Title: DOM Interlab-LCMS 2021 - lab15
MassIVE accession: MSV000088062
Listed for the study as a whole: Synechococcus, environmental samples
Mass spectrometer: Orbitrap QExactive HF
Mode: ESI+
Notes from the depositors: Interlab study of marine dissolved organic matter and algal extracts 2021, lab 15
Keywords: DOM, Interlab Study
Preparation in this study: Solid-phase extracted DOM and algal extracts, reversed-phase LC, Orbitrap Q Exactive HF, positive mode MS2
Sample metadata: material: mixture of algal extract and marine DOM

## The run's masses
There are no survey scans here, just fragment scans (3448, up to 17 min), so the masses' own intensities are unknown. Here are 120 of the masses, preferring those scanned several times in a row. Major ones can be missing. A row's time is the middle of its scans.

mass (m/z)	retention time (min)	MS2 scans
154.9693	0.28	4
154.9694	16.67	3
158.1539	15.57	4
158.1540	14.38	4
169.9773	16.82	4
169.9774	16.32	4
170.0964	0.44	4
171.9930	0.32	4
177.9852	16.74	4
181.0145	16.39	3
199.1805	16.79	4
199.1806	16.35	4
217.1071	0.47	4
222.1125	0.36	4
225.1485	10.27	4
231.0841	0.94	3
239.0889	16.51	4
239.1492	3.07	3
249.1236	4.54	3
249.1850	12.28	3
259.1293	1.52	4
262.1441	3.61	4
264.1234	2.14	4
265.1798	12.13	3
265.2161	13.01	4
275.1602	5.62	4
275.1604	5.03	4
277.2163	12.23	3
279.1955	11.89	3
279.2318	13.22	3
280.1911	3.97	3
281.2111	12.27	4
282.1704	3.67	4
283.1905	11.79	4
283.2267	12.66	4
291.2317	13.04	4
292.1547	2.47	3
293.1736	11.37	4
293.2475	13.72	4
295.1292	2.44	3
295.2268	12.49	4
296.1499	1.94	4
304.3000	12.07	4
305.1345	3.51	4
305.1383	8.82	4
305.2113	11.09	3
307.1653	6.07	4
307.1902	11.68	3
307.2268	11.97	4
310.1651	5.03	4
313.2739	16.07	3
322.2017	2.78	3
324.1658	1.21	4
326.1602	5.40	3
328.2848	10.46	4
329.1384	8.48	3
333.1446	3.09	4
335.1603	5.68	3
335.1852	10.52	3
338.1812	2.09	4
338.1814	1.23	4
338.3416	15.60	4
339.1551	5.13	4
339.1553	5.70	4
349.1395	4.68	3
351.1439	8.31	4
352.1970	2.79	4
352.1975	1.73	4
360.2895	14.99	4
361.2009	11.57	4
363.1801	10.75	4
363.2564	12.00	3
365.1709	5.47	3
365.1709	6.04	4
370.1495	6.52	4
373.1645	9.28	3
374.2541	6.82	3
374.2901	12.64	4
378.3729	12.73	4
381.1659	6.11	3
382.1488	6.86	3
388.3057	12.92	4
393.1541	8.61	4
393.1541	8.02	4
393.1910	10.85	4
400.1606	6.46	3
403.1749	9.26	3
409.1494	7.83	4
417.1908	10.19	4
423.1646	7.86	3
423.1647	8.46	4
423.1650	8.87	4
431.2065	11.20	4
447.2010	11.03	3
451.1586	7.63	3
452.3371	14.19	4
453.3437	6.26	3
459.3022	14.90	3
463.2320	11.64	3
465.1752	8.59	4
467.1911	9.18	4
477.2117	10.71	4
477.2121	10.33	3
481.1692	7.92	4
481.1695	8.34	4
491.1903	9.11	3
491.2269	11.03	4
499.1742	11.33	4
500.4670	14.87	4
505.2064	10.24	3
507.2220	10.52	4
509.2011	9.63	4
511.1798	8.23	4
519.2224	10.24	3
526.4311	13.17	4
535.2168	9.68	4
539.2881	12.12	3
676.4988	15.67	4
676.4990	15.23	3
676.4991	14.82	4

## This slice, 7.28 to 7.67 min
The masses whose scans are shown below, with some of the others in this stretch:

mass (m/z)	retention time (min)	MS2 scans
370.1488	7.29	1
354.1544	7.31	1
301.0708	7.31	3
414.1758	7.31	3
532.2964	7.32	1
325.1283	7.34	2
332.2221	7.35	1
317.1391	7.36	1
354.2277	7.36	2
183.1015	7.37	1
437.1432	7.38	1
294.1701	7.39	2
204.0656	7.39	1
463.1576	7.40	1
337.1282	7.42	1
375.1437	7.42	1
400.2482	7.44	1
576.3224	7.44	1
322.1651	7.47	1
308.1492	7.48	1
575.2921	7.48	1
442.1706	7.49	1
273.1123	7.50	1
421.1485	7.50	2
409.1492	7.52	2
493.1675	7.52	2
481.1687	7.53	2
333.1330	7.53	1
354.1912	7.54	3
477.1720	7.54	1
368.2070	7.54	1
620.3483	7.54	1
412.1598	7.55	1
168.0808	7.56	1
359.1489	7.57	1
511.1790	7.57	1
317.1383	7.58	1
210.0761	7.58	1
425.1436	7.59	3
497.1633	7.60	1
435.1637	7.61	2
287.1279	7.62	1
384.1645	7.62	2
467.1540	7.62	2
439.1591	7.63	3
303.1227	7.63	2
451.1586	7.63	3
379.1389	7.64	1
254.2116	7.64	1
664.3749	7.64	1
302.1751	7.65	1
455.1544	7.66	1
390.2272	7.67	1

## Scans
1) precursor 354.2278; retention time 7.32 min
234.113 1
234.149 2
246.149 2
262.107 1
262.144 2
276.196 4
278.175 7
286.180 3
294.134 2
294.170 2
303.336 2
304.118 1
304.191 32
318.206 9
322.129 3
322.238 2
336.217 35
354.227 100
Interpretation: C19H32NO5+; most likely C19H31NO5 as [M+H]+. No structure assigned. (p = 0.96).
Annotated peaks: 234.149 C14H20NO2+ | 276.196 C17H26NO2+ | 278.175 C16H24NO3+ | 286.180 C18H24NO2+ | 294.170 C16H24NO4+ | 304.191 C18H26NO3+ | 318.206 C19H28NO3+ | 336.217 C19H30NO4+ | 354.227 C19H32NO5+ (precursor)

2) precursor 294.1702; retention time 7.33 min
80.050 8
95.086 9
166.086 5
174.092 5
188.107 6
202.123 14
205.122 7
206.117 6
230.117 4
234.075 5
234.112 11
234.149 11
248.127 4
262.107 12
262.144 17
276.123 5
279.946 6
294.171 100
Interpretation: The ion is C16H24NO4+. (p = 0.99).
Annotated peaks: 80.050 C5H6N+ | 95.086 C7H11+ | 166.086 C9H12NO2+ | 174.092 C11H12NO+ | 188.107 C12H14NO+ | 202.123 C13H16NO+ | 205.122 C13H17O2+ | 206.117 C12H16NO2+ | 230.117 C14H16NO2+ | 234.149 C14H20NO2+ | 262.144 C15H20NO3+ | 294.171 C16H24NO4+ (precursor)

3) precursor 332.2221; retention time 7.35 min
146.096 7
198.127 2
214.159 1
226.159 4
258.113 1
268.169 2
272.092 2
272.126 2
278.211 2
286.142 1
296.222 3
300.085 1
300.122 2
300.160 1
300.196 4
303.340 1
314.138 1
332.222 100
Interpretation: The ion is C20H30NO3+. (p = 0.94).
Annotated peaks: 146.096 C10H12N+ | 198.127 C14H16N+ | 214.159 C15H20N+ | 226.159 C16H20N+ | 268.169 C18H22NO+ | 278.211 C17H28NO2+ | 300.196 C19H26NO2+ | 332.222 C20H30NO3+ (precursor)

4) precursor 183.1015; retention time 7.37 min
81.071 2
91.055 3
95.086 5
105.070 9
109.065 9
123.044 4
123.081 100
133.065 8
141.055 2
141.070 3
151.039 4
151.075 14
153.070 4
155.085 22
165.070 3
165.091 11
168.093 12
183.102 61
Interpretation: The ion is C10H15O3+. (p = 1.00).
Annotated peaks: 95.086 C7H11+ | 105.070 C8H9+ | 109.065 C7H9O+ | 123.081 C8H11O+ | 133.065 C9H9O+ | 151.075 C9H11O2+ | 165.091 C10H13O2+ | 183.102 C10H15O3+ (precursor)

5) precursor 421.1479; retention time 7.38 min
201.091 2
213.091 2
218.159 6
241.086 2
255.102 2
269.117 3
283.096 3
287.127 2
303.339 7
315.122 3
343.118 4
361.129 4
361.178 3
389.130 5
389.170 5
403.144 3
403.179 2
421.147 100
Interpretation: Mass differences fit C2H4O2 to 361.129, C6H12O6 to 241.086.

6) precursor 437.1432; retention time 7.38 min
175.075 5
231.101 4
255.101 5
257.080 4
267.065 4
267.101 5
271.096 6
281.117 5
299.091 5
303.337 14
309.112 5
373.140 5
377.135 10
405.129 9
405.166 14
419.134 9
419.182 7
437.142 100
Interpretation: Mass differences fit H2O to 419.134, C6H12O6 to 257.080.

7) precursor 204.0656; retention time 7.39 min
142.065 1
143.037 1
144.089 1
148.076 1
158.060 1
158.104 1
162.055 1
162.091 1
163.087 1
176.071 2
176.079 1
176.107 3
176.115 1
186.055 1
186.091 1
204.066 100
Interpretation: Tentative composition C11H10NO3+.

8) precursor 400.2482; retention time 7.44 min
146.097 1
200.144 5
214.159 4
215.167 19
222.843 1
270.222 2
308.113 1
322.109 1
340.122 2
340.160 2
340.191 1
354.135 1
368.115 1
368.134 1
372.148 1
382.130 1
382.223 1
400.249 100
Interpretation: Tentative composition C24H34NO4+. (p = 0.57).
Annotated peaks: 146.097 C10H12N+ | 200.144 C14H18N+ | 214.159 C15H20N+ | 215.167 C15H21N+• | 270.222 C19H28N+ | 340.191 C21H26NO3+ | 400.249 C24H34NO4+ (precursor)

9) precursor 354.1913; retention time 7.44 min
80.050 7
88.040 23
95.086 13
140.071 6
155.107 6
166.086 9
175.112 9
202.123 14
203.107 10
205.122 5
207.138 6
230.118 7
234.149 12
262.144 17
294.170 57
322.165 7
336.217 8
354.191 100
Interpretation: C18H28NO6+; most likely C18H27NO6 as [M+H]+. No structure assigned. (p = 0.97).
Possible structures for C18H27NO6 [M+H]+ (probability): COC(=O)CC1C(C(C)=CC=CC(C)C(=O)OC)CNC1C(=O)OC (in silico) (0.14) | not listed (0.86)
Annotated peaks: 80.050 C5H6N+ | 88.040 C3H6NO2+ | 95.086 C7H11+ | 140.071 C7H10NO2+ | 155.107 C9H15O2+ | 166.086 C9H12NO2+ | 175.112 C12H15O+ | 202.123 C13H16NO+ | 203.107 C13H15O2+ | 205.122 C13H17O2+ | 207.138 C13H19O2+ | 234.149 C14H20NO2+ | 262.144 C15H20NO3+ | 294.170 C16H24NO4+ | 322.165 C17H24NO5+ | 354.191 C18H28NO6+ (precursor)

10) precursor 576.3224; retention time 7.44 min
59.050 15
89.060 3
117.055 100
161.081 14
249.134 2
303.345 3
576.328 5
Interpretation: C24H50NO14+; most likely C24H46O14 as [M+NH4]+. No structure assigned. (p = 0.98). Likely class: Carboxylic acids and derivatives.
Possible structures for C24H46O14 [M+NH4]+ (probability): COC(=O)COCCOCCOCCOCCOCCOCCOCCOCCOCCOCC(=O)OC (0.50) | O=C(O)CCOCCOCCOCCOCCOCCOCCOCCOCCOCCOCCC(=O)O (0.17) | not listed (0.33)
Annotated peaks: 59.050 C3H7O+ | 117.055 C5H9O3+ | 161.081 C7H13O4+ | 576.328 C24H50NO14+ (precursor)

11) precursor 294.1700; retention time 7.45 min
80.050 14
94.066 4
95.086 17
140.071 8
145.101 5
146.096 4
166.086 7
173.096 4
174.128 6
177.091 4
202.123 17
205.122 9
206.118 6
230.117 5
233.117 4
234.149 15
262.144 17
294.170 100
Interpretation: The ion is C16H24NO4+. (p = 0.99).
Annotated peaks: 80.050 C5H6N+ | 94.066 C6H8N+ | 95.086 C7H11+ | 140.071 C7H10NO2+ | 145.101 C11H13+ | 146.096 C10H12N+ | 166.086 C9H12NO2+ | 173.096 C12H13O+ | 174.128 C12H16N+ | 177.091 C11H13O2+ | 202.123 C13H16NO+ | 205.122 C13H17O2+ | 206.118 C12H16NO2+ | 230.117 C14H16NO2+ | 233.117 C14H17O3+ | 234.149 C14H20NO2+ | 262.144 C15H20NO3+ | 294.170 C16H24NO4+ (precursor)

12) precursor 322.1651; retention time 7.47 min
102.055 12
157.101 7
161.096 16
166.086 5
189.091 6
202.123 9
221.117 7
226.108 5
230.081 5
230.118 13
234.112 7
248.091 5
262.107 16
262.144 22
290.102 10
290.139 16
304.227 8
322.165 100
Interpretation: The ion is C17H24NO5+. (p = 0.99).
Annotated peaks: 102.055 C4H8NO2+ | 157.101 C12H13+ | 161.096 C11H13O+ | 166.086 C9H12NO2+ | 189.091 C12H13O2+ | 202.123 C13H16NO+ | 221.117 C13H17O3+ | 226.108 C11H16NO4+ | 230.118 C14H16NO2+ | 234.112 C13H16NO3+ | 248.091 C13H14NO4+ | 262.107 C14H16NO4+ | 262.144 C15H20NO3+ | 290.139 C16H20NO4+ | 322.165 C17H24NO5+ (precursor)

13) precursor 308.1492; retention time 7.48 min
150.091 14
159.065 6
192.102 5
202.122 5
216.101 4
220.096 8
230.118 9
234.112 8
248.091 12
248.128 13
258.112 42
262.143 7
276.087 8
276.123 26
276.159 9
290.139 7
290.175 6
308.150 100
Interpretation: C16H22NO5+; most likely C16H21NO5 as [M+H]+. No structure assigned. (p = 0.86).
Annotated peaks: 150.091 C9H12NO+ | 159.065 C7H11O4+ | 192.102 C11H14NO2+ | 202.122 C13H16NO+ | 220.096 C12H14NO3+ | 230.118 C14H16NO2+ | 258.112 C15H16NO3+ | 262.143 C15H20NO3+ | 276.123 C15H18NO4+ | 290.139 C16H20NO4+ | 308.150 C16H22NO5+ (precursor)

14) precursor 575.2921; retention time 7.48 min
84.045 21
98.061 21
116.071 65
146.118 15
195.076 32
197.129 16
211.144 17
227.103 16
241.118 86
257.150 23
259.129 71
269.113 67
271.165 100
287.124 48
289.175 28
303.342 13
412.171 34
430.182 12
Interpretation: Fragments with one fitting formula: 146.118 C7H16NO2+, 116.071 C5H10NO2+, 98.061 C5H8NO+, 84.045 C4H6NO+. Formula candidates: C25H43N4O11+ 0.26.

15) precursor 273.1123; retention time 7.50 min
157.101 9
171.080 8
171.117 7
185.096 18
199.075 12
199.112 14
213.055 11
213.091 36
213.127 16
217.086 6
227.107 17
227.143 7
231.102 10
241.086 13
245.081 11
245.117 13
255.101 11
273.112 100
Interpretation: The ion is C16H17O4+. (p = 0.98).
Annotated peaks: 157.101 C12H13+ | 171.080 C12H11O+ | 171.117 C13H15+ | 185.096 C13H13O+ | 199.075 C13H11O2+ | 199.112 C14H15O+ | 213.055 C13H9O3+ | 213.091 C14H13O2+ | 217.086 C13H13O3+ | 227.107 C15H15O2+ | 231.102 C14H15O3+ | 241.086 C15H13O3+ | 245.081 C14H13O4+ | 245.117 C15H17O3+ | 255.101 C16H15O3+ | 273.112 C16H17O4+ (precursor)

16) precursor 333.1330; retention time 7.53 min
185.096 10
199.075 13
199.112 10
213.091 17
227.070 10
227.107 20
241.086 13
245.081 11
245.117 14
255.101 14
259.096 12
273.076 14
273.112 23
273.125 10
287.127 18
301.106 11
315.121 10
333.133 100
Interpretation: The ion is C18H21O6+. (p = 0.99).
Annotated peaks: 185.096 C13H13O+ | 199.075 C13H11O2+ | 199.112 C14H15O+ | 213.091 C14H13O2+ | 227.070 C14H11O3+ | 227.107 C15H15O2+ | 241.086 C15H13O3+ | 245.081 C14H13O4+ | 245.117 C15H17O3+ | 259.096 C15H15O4+ | 273.076 C15H13O5+ | 273.112 C16H17O4+ | 333.133 C18H21O6+ (precursor)

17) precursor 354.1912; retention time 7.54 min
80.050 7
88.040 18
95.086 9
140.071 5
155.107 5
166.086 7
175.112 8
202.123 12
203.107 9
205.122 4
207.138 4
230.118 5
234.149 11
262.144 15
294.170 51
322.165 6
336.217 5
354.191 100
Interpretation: C18H28NO6+; most likely C18H27NO6 as [M+H]+. No structure assigned. (p = 0.95).
Possible structures for C18H27NO6 [M+H]+ (probability): COC(=O)CC1C(C(C)=CC=CC(C)C(=O)OC)CNC1C(=O)OC (in silico) (0.14) | not listed (0.86)
Annotated peaks: 80.050 C5H6N+ | 88.040 C3H6NO2+ | 95.086 C7H11+ | 140.071 C7H10NO2+ | 155.107 C9H15O2+ | 166.086 C9H12NO2+ | 175.112 C12H15O+ | 202.123 C13H16NO+ | 203.107 C13H15O2+ | 205.122 C13H17O2+ | 207.138 C13H19O2+ | 234.149 C14H20NO2+ | 262.144 C15H20NO3+ | 294.170 C16H24NO4+ | 322.165 C17H24NO5+ | 354.191 C18H28NO6+ (precursor)

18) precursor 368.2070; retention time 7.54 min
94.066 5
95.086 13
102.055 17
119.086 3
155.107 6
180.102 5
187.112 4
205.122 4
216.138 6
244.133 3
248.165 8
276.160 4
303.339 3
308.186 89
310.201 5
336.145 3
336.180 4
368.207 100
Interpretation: C19H30NO6+; most likely C19H29NO6 as [M+H]+. No structure assigned. (p = 0.89).
Annotated peaks: 94.066 C6H8N+ | 95.086 C7H11+ | 102.055 C4H8NO2+ | 155.107 C9H15O2+ | 180.102 C10H14NO2+ | 216.138 C14H18NO+ | 248.165 C15H22NO2+ | 276.160 C16H22NO3+ | 308.186 C17H26NO4+ | 310.201 C17H28NO4+ | 368.207 C19H30NO6+ (precursor)

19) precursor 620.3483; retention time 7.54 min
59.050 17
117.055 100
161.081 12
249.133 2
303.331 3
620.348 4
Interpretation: Tentatively COC(=O)COCCOCCOCCOCCOCCOCCOCCOCCOCCOCCOCC(=O)OC (C26H50O15, [M+NH4]+). (p = 0.60). Likely class: Carboxylic acids and derivatives.
Possible structures for C26H50O15 [M+NH4]+ (probability): COC(=O)COCCOCCOCCOCCOCCOCCOCCOCCOCCOCCOCC(=O)OC (0.60) | O=C(O)CCOCCOCCOCCOCCOCCOCCOCCOCCOCCOCCOCCC(=O)O (0.04) | not listed (0.36)
Annotated peaks: 59.050 C3H7O+ | 117.055 C5H9O3+ | 161.081 C7H13O4+ | 620.348 C26H54NO15+ (precursor)

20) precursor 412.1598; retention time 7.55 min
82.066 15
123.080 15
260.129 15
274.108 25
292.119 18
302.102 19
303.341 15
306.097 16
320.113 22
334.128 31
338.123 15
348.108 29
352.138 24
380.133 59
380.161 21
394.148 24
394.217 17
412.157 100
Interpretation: Tentative composition C19H26NO9+. (p = 0.55).
Annotated peaks: 82.066 C5H8N+ | 123.080 C8H11O+ | 260.129 C15H18NO3+ | 274.108 C15H16NO4+ | 292.119 C15H18NO5+ | 302.102 C16H16NO5+ | 306.097 C15H16NO6+ | 320.113 C16H18NO6+ | 334.128 C14H22O9+• | 338.123 C16H20NO7+ | 348.108 C17H18NO7+ | 380.133 C18H22NO8+ | 412.157 C19H26NO9+ (precursor)

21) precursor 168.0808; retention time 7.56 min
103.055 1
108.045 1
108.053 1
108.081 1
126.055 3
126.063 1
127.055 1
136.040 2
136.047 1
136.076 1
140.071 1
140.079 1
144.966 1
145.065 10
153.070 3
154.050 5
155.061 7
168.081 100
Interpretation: Fragments with one fitting formula: 127.055 C10H7+, 103.055 C8H7+.

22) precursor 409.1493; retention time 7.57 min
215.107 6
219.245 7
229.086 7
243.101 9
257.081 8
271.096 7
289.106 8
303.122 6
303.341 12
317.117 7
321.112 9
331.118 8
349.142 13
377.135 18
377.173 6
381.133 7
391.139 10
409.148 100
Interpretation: Tentative composition C20H25O9+. (p = 0.81).
Annotated peaks: 215.107 C14H15O2+ | 229.086 C14H13O3+ | 243.101 C15H15O3+ | 257.081 C15H13O4+ | 271.096 C16H15O4+ | 289.106 C16H17O5+ | 303.122 C17H19O5+ | 331.118 C18H19O6+ | 391.139 C20H23O8+ | 409.148 C20H25O9+ (precursor)

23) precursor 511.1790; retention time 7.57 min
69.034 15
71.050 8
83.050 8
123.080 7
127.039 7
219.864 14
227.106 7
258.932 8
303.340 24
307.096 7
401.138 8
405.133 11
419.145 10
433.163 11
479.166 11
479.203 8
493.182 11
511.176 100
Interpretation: Fragments with one fitting formula: 127.039 C6H7O3+, 123.080 C8H11O+, 83.050 C5H7O+, 71.050 C4H7O+, 69.034 C4H5O+.

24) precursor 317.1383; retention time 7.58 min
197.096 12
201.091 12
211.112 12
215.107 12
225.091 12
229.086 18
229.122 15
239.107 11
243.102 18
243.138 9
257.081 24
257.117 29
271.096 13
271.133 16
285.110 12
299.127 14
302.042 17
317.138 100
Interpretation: The ion is C18H21O5+. (p = 1.00).
Annotated peaks: 197.096 C14H13O+ | 201.091 C13H13O2+ | 211.112 C15H15O+ | 215.107 C14H15O2+ | 225.091 C15H13O2+ | 229.086 C14H13O3+ | 229.122 C15H17O2+ | 239.107 C16H15O2+ | 243.102 C15H15O3+ | 243.138 C16H19O2+ | 257.081 C15H13O4+ | 257.117 C16H17O3+ | 271.096 C16H15O4+ | 271.133 C17H19O3+ | 299.127 C18H19O4+ | 317.138 C18H21O5+ (precursor)

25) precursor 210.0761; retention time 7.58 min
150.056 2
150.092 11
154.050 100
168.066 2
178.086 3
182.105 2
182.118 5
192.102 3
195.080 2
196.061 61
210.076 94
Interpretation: The ion is C10H12NO4+. (p = 1.00).
Annotated peaks: 154.050 C7H8NO3+ | 196.061 C9H10NO4+ | 210.076 C10H12NO4+ (precursor)

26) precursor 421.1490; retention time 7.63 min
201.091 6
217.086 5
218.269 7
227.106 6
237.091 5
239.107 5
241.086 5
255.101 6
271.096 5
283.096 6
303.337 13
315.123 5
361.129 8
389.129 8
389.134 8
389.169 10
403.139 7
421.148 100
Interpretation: The ion is C21H25O9+. (p = 0.92).
Annotated peaks: 201.091 C13H13O2+ | 217.086 C13H13O3+ | 227.106 C15H15O2+ | 237.091 C16H13O2+ | 239.107 C16H15O2+ | 241.086 C15H13O3+ | 255.101 C16H15O3+ | 271.096 C16H15O4+ | 283.096 C17H15O4+ | 315.123 C18H19O5+ | 361.129 C19H21O7+ | 403.139 C21H23O8+ | 421.148 C21H25O9+ (precursor)

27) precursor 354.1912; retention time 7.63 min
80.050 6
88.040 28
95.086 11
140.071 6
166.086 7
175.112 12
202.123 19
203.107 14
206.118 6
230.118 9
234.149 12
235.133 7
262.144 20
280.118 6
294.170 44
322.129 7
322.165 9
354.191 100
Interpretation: C18H28NO6+; most likely C18H27NO6 as [M+H]+. No structure assigned. (p = 0.95).
Possible structures for C18H27NO6 [M+H]+ (probability): COC(=O)CC1C(C(C)=CC=CC(C)C(=O)OC)CNC1C(=O)OC (in silico) (0.14) | not listed (0.86)
Annotated peaks: 80.050 C5H6N+ | 88.040 C3H6NO2+ | 95.086 C7H11+ | 140.071 C7H10NO2+ | 166.086 C9H12NO2+ | 175.112 C12H15O+ | 202.123 C13H16NO+ | 203.107 C13H15O2+ | 206.118 C12H16NO2+ | 234.149 C14H20NO2+ | 235.133 C14H19O3+ | 262.144 C15H20NO3+ | 280.118 C14H18NO5+ | 294.170 C16H24NO4+ | 322.165 C17H24NO5+ | 354.191 C18H28NO6+ (precursor)

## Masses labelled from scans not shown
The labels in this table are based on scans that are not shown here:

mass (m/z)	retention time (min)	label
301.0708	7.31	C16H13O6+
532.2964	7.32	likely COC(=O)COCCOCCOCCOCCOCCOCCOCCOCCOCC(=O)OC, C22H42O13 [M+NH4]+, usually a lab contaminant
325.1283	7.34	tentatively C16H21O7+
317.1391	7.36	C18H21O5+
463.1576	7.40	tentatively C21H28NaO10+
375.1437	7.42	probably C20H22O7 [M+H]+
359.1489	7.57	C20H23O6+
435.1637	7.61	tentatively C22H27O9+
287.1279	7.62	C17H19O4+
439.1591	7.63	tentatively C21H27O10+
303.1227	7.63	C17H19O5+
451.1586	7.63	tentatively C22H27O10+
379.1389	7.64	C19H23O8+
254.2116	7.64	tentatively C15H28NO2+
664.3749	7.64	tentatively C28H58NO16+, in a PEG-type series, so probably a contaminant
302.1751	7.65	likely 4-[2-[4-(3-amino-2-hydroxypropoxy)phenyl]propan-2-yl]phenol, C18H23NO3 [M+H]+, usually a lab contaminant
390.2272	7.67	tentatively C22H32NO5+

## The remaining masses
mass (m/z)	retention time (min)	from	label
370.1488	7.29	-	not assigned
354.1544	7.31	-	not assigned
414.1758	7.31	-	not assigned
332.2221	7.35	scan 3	C20H30NO3+
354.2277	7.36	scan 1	probably C19H31NO5 [M+H]+
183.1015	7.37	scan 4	C10H15O3+
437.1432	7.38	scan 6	not assigned
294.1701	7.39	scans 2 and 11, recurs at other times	C16H24NO4+ (perhaps background, or a peak's tail)
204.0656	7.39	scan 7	tentatively C11H10NO3+
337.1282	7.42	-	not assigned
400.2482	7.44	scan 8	tentatively C24H34NO4+
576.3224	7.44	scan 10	probably C24H46O14 [M+NH4]+, in a PEG-type series, so probably a contaminant
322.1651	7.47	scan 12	C17H24NO5+
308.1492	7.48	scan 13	probably C16H21NO5 [M+H]+
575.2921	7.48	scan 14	not assigned
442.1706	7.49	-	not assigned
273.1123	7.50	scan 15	C16H17O4+
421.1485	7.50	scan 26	C21H25O9+
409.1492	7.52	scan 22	tentatively C20H25O9+
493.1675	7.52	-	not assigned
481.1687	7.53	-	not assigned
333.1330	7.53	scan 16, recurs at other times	C18H21O6+ (perhaps background, or a peak's tail)
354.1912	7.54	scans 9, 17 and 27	probably C18H27NO6 [M+H]+
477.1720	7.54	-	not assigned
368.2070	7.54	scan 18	probably C19H29NO6 [M+H]+
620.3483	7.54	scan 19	tentatively COC(=O)COCCOCCOCCOCCOCCOCCOCCOCCOCCOCCOCC(=O)OC, C26H50O15 [M+NH4]+, usually a lab contaminant
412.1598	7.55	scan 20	tentatively C19H26NO9+
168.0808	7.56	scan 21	not assigned
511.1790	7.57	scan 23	not assigned
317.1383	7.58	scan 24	C18H21O5+
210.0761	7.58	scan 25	C10H12NO4+
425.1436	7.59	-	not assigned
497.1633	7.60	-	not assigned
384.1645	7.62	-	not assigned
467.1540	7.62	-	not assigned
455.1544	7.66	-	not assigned